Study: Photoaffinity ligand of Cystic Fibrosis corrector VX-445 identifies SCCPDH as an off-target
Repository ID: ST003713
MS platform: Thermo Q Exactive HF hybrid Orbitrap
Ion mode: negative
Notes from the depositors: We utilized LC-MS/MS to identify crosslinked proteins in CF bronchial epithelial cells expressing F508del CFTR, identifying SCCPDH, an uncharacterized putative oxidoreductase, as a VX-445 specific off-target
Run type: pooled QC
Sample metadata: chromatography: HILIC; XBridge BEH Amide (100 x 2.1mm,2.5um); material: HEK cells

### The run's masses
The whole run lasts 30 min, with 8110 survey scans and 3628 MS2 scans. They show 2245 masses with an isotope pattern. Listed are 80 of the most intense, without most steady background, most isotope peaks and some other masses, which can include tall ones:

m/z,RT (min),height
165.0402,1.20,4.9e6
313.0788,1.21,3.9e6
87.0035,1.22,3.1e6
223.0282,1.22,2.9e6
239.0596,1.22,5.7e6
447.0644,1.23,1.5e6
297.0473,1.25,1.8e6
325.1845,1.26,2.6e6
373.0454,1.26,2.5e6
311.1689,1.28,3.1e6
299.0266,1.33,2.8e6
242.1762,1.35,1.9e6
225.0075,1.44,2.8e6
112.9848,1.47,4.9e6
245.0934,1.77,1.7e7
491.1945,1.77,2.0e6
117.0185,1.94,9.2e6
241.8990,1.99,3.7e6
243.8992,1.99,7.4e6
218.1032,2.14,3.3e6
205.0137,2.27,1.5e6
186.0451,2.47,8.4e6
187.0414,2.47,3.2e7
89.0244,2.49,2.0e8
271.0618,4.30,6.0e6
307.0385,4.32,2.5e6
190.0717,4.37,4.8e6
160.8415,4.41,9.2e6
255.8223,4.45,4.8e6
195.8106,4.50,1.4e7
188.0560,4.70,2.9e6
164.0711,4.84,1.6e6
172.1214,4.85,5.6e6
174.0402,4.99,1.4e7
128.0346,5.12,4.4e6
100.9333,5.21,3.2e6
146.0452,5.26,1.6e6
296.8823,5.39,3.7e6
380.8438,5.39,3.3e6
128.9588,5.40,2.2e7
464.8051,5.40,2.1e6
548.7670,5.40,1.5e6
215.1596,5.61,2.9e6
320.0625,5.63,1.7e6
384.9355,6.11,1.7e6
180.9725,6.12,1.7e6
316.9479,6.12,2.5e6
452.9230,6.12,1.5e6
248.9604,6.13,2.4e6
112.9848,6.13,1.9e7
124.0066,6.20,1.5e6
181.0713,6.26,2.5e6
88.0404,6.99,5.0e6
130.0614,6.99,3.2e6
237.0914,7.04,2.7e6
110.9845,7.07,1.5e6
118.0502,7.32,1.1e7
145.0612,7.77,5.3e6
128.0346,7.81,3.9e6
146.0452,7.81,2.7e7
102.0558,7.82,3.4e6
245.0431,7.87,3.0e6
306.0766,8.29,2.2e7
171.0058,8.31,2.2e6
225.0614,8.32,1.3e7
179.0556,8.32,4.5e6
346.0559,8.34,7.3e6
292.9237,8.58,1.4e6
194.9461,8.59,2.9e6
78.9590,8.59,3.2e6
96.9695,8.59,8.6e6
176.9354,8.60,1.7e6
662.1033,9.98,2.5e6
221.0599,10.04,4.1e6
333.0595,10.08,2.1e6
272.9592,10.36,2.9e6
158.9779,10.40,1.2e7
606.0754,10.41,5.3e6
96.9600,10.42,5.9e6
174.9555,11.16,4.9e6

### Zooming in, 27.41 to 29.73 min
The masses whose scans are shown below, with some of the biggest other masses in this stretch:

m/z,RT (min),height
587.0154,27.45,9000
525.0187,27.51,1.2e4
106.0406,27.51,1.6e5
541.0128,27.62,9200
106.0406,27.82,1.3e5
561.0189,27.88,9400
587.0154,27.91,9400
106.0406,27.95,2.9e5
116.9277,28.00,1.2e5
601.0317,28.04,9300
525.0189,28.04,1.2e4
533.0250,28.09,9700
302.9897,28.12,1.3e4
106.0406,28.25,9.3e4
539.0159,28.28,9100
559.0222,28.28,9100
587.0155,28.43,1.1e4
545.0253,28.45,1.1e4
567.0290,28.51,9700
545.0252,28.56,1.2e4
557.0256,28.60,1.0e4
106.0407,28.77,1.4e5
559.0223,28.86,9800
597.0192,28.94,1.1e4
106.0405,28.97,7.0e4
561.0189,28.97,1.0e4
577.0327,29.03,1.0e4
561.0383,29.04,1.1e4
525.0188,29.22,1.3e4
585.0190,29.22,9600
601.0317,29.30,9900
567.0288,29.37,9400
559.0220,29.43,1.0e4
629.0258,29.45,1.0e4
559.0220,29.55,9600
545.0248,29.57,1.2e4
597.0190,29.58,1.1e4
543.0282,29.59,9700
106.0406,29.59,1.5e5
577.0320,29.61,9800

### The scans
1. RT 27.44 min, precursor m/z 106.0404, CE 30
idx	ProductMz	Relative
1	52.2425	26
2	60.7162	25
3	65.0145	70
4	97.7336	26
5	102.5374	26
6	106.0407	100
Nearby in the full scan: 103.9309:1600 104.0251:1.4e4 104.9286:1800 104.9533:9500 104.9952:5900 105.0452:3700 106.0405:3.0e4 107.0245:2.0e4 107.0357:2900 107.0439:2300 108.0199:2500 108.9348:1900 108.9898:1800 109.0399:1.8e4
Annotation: Composition C5H4N3-; not identified further. A better scan would help confirm this.

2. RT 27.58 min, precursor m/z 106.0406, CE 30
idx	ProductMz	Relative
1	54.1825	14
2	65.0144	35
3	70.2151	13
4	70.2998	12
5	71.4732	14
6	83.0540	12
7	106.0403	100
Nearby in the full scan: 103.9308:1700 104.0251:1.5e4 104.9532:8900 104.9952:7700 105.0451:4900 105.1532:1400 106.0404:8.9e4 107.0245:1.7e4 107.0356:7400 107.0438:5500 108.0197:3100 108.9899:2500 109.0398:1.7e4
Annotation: Composition C5H4N3-; not identified further. A better scan would help confirm this.

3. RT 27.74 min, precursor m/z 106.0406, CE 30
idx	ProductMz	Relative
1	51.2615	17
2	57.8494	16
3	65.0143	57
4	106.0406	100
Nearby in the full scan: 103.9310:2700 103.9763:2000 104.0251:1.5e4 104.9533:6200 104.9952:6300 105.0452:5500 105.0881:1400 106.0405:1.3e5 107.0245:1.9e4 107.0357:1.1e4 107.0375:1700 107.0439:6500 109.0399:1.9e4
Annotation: Likely formula C5H5N3 ([M-H]-, ion C5H4N3-). A better scan would help confirm this. Estimated probability 0.92.
Annotated peaks:
65.0143 C3HN2- (C2H3N lost)
106.0406 C5H4N3- (precursor)

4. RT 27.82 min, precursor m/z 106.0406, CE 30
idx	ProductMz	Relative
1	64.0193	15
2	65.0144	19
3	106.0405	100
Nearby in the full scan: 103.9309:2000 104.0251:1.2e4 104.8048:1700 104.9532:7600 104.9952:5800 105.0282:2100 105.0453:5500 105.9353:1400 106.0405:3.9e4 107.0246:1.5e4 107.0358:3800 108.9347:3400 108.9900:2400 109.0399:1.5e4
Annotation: Likely formula C5H5N3 ([M-H]-, ion C5H4N3-). Estimated probability 0.98.
Candidates for C5H5N3 [M-H]-, with the chance of each:
2-(1-aminoethylidene)propanedinitrile, CC(N)=C(C#N)C#N 6%
CC(CC#N)=NC#N (in silico) 5%
none of these 89%
Annotated peaks:
64.0193 C4H2N- (CH2N2 lost)
65.0144 C3HN2- (C2H3N lost)
106.0405 C5H4N3- (precursor)

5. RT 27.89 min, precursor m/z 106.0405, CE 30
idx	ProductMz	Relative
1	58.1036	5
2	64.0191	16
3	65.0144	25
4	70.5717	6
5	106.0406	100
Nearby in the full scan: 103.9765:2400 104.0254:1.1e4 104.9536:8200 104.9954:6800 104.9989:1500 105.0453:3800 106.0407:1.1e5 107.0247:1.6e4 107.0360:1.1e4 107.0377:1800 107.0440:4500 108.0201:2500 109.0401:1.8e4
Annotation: Likely formula C5H5N3 ([M-H]-, ion C5H4N3-). A better scan would help confirm this. Estimated probability 0.92.
Annotated peaks:
64.0191 C4H2N- (CH2N2 lost)
65.0144 C3HN2- (C2H3N lost)
106.0406 C5H4N3- (precursor)

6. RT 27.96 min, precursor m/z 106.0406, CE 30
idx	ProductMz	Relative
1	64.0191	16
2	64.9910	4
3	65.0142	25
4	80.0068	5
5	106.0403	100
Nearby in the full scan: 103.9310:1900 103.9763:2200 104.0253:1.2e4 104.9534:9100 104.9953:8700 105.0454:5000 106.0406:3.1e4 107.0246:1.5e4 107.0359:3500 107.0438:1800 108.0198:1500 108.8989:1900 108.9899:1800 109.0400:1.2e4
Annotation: Likely formula C5H5N3 ([M-H]-, ion C5H4N3-). Estimated probability 0.92.
Annotated peaks:
64.0191 C4H2N- (CH2N2 lost)
65.0142 C3HN2- (C2H3N lost)
106.0403 C5H4N3- (precursor)

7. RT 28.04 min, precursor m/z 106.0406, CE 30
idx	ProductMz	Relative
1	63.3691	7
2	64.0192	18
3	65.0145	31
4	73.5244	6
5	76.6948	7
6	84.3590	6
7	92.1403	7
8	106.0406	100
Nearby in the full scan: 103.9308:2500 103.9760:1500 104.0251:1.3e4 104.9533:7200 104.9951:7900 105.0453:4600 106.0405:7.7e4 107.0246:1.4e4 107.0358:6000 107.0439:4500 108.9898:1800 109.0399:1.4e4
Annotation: Likely formula C5H5N3 ([M-H]-, ion C5H4N3-). Estimated probability 0.98.
Candidates for C5H5N3 [M-H]-, with the chance of each:
2-(1-aminoethylidene)propanedinitrile, CC(N)=C(C#N)C#N 6%
CC(CC#N)=NC#N (in silico) 5%
none of these 89%
Annotated peaks:
64.0192 C4H2N- (CH2N2 lost)
65.0145 C3HN2- (C2H3N lost)
106.0406 C5H4N3- (precursor)

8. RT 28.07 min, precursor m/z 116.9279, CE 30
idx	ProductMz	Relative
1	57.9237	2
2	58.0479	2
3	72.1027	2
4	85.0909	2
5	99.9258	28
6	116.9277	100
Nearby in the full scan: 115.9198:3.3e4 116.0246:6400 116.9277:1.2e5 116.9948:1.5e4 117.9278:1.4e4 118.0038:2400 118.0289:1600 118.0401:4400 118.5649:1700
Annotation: Reads as inorganic or metal-containing ion. Estimated probability 0.65.

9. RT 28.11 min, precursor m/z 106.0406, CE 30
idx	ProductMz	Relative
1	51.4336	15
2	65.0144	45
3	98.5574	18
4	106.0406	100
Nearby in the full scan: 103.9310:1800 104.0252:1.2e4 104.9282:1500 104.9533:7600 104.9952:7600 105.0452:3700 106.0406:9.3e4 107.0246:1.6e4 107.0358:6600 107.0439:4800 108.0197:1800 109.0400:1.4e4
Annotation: Likely formula C5H5N3 ([M-H]-, ion C5H4N3-). A better scan would help confirm this. Estimated probability 0.92.
Annotated peaks:
65.0144 C3HN2- (C2H3N lost)
106.0406 C5H4N3- (precursor)

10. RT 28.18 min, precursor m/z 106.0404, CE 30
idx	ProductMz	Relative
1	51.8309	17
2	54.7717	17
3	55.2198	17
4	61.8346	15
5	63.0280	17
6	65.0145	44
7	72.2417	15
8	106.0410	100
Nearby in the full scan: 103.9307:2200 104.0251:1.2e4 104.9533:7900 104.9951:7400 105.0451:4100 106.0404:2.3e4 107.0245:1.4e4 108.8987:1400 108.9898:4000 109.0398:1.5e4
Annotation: Composition C5H4N3-; not identified further. A better scan would help confirm this.

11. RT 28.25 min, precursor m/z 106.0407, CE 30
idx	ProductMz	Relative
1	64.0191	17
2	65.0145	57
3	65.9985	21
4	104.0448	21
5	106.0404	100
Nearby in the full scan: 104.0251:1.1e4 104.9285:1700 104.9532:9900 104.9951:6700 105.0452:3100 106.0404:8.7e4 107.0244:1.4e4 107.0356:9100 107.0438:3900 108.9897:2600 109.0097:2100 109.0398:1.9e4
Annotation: Likely formula C5H5N3 ([M-H]-, ion C5H4N3-). Estimated probability 0.94.
Annotated peaks:
64.0191 C4H2N- (CH2N2 lost)
65.0145 C3HN2- (C2H3N lost)
106.0404 C5H4N3- (precursor)

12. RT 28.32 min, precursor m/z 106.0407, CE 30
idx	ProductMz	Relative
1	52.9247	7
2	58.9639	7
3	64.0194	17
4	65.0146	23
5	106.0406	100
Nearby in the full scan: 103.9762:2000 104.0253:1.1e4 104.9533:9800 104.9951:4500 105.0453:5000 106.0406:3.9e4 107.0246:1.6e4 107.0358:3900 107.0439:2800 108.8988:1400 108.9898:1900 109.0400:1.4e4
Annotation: Likely formula C5H5N3 ([M-H]-, ion C5H4N3-). Estimated probability 0.99.
Annotated peaks:
64.0194 C4H2N- (CH2N2 lost)
65.0146 C3HN2- (C2H3N lost)
106.0406 C5H4N3- (precursor)

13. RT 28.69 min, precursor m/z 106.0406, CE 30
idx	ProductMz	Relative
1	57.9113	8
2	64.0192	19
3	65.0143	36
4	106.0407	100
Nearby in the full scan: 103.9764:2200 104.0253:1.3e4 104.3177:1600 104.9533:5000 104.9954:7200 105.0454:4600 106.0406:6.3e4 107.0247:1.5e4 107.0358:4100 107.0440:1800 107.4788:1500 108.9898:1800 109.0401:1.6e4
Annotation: Likely formula C5H5N3 ([M-H]-, ion C5H4N3-). Estimated probability 0.94.
Candidates for C5H5N3 [M-H]-, with the chance of each:
5H-imidazo[1,2-b]pyrazole, c1cn2[nH]ccc2n1 10%
none of these 90%
Annotated peaks:
64.0192 C4H2N- (CH2N2 lost)
65.0143 C3HN2- (C2H3N lost)
106.0407 C5H4N3- (precursor)

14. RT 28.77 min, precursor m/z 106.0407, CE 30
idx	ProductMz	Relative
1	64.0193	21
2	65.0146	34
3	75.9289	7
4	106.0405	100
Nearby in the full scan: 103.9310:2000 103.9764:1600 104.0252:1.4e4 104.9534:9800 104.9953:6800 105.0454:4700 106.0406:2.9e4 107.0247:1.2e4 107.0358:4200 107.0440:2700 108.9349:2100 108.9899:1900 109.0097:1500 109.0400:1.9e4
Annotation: Likely formula C5H5N3 ([M-H]-, ion C5H4N3-). Estimated probability 0.94.
Candidates for C5H5N3 [M-H]-, with the chance of each:
5H-imidazo[1,2-b]pyrazole, c1cn2[nH]ccc2n1 11%
none of these 89%
Annotated peaks:
64.0193 C4H2N- (CH2N2 lost)
65.0146 C3HN2- (C2H3N lost)
106.0405 C5H4N3- (precursor)

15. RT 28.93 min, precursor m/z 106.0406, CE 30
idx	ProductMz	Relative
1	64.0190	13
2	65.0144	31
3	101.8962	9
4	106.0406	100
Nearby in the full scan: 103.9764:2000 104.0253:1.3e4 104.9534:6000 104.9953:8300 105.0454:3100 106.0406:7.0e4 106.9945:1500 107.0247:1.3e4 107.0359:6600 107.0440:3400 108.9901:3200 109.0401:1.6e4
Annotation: Likely formula C5H5N3 ([M-H]-, ion C5H4N3-). Estimated probability 0.95.
Annotated peaks:
64.0190 C4H2N- (CH2N2 lost)
65.0144 C3HN2- (C2H3N lost)
106.0406 C5H4N3- (precursor)

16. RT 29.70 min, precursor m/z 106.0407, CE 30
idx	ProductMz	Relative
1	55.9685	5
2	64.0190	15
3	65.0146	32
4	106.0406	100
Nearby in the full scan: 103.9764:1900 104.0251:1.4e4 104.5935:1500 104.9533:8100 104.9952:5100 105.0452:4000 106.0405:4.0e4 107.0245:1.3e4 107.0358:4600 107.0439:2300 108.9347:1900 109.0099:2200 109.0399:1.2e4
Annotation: Likely formula C5H5N3 ([M-H]-, ion C5H4N3-). Estimated probability 0.95.
Annotated peaks:
64.0190 C4H2N- (CH2N2 lost)
65.0146 C3HN2- (C2H3N lost)
106.0406 C5H4N3- (precursor)

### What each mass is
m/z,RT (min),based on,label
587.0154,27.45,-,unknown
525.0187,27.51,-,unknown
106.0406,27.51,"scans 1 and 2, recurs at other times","probably C5H4N3- (perhaps background, or a peak's tail)"
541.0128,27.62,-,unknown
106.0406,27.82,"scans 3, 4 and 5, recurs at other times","probably C5H5N3 [M-H]- (perhaps background, or a peak's tail)"
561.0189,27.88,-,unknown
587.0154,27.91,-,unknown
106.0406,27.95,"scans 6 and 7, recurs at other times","probably C5H5N3 [M-H]- (perhaps background, or a peak's tail)"
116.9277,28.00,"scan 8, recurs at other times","probably an inorganic or metal-containing ion (perhaps background, or a peak's tail)"
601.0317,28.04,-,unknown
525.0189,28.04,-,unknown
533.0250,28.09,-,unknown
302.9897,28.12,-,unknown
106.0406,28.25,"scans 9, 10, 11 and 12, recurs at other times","probably C5H5N3 [M-H]- (perhaps background, or a peak's tail)"
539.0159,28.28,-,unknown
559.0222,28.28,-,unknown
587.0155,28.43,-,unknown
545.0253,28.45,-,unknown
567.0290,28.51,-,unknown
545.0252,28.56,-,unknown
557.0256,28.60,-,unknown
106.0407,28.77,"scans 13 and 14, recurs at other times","probably C5H5N3 [M-H]- (perhaps background, or a peak's tail)"
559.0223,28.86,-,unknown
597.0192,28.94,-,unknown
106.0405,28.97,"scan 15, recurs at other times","probably C5H5N3 [M-H]- (perhaps background, or a peak's tail)"
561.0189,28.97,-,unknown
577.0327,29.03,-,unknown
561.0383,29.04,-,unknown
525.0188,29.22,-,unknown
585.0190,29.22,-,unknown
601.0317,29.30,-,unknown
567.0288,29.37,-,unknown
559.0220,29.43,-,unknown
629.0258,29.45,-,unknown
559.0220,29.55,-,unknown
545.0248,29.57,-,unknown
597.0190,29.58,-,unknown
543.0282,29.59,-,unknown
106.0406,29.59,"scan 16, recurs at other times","probably C5H5N3 [M-H]- (perhaps background, or a peak's tail)"
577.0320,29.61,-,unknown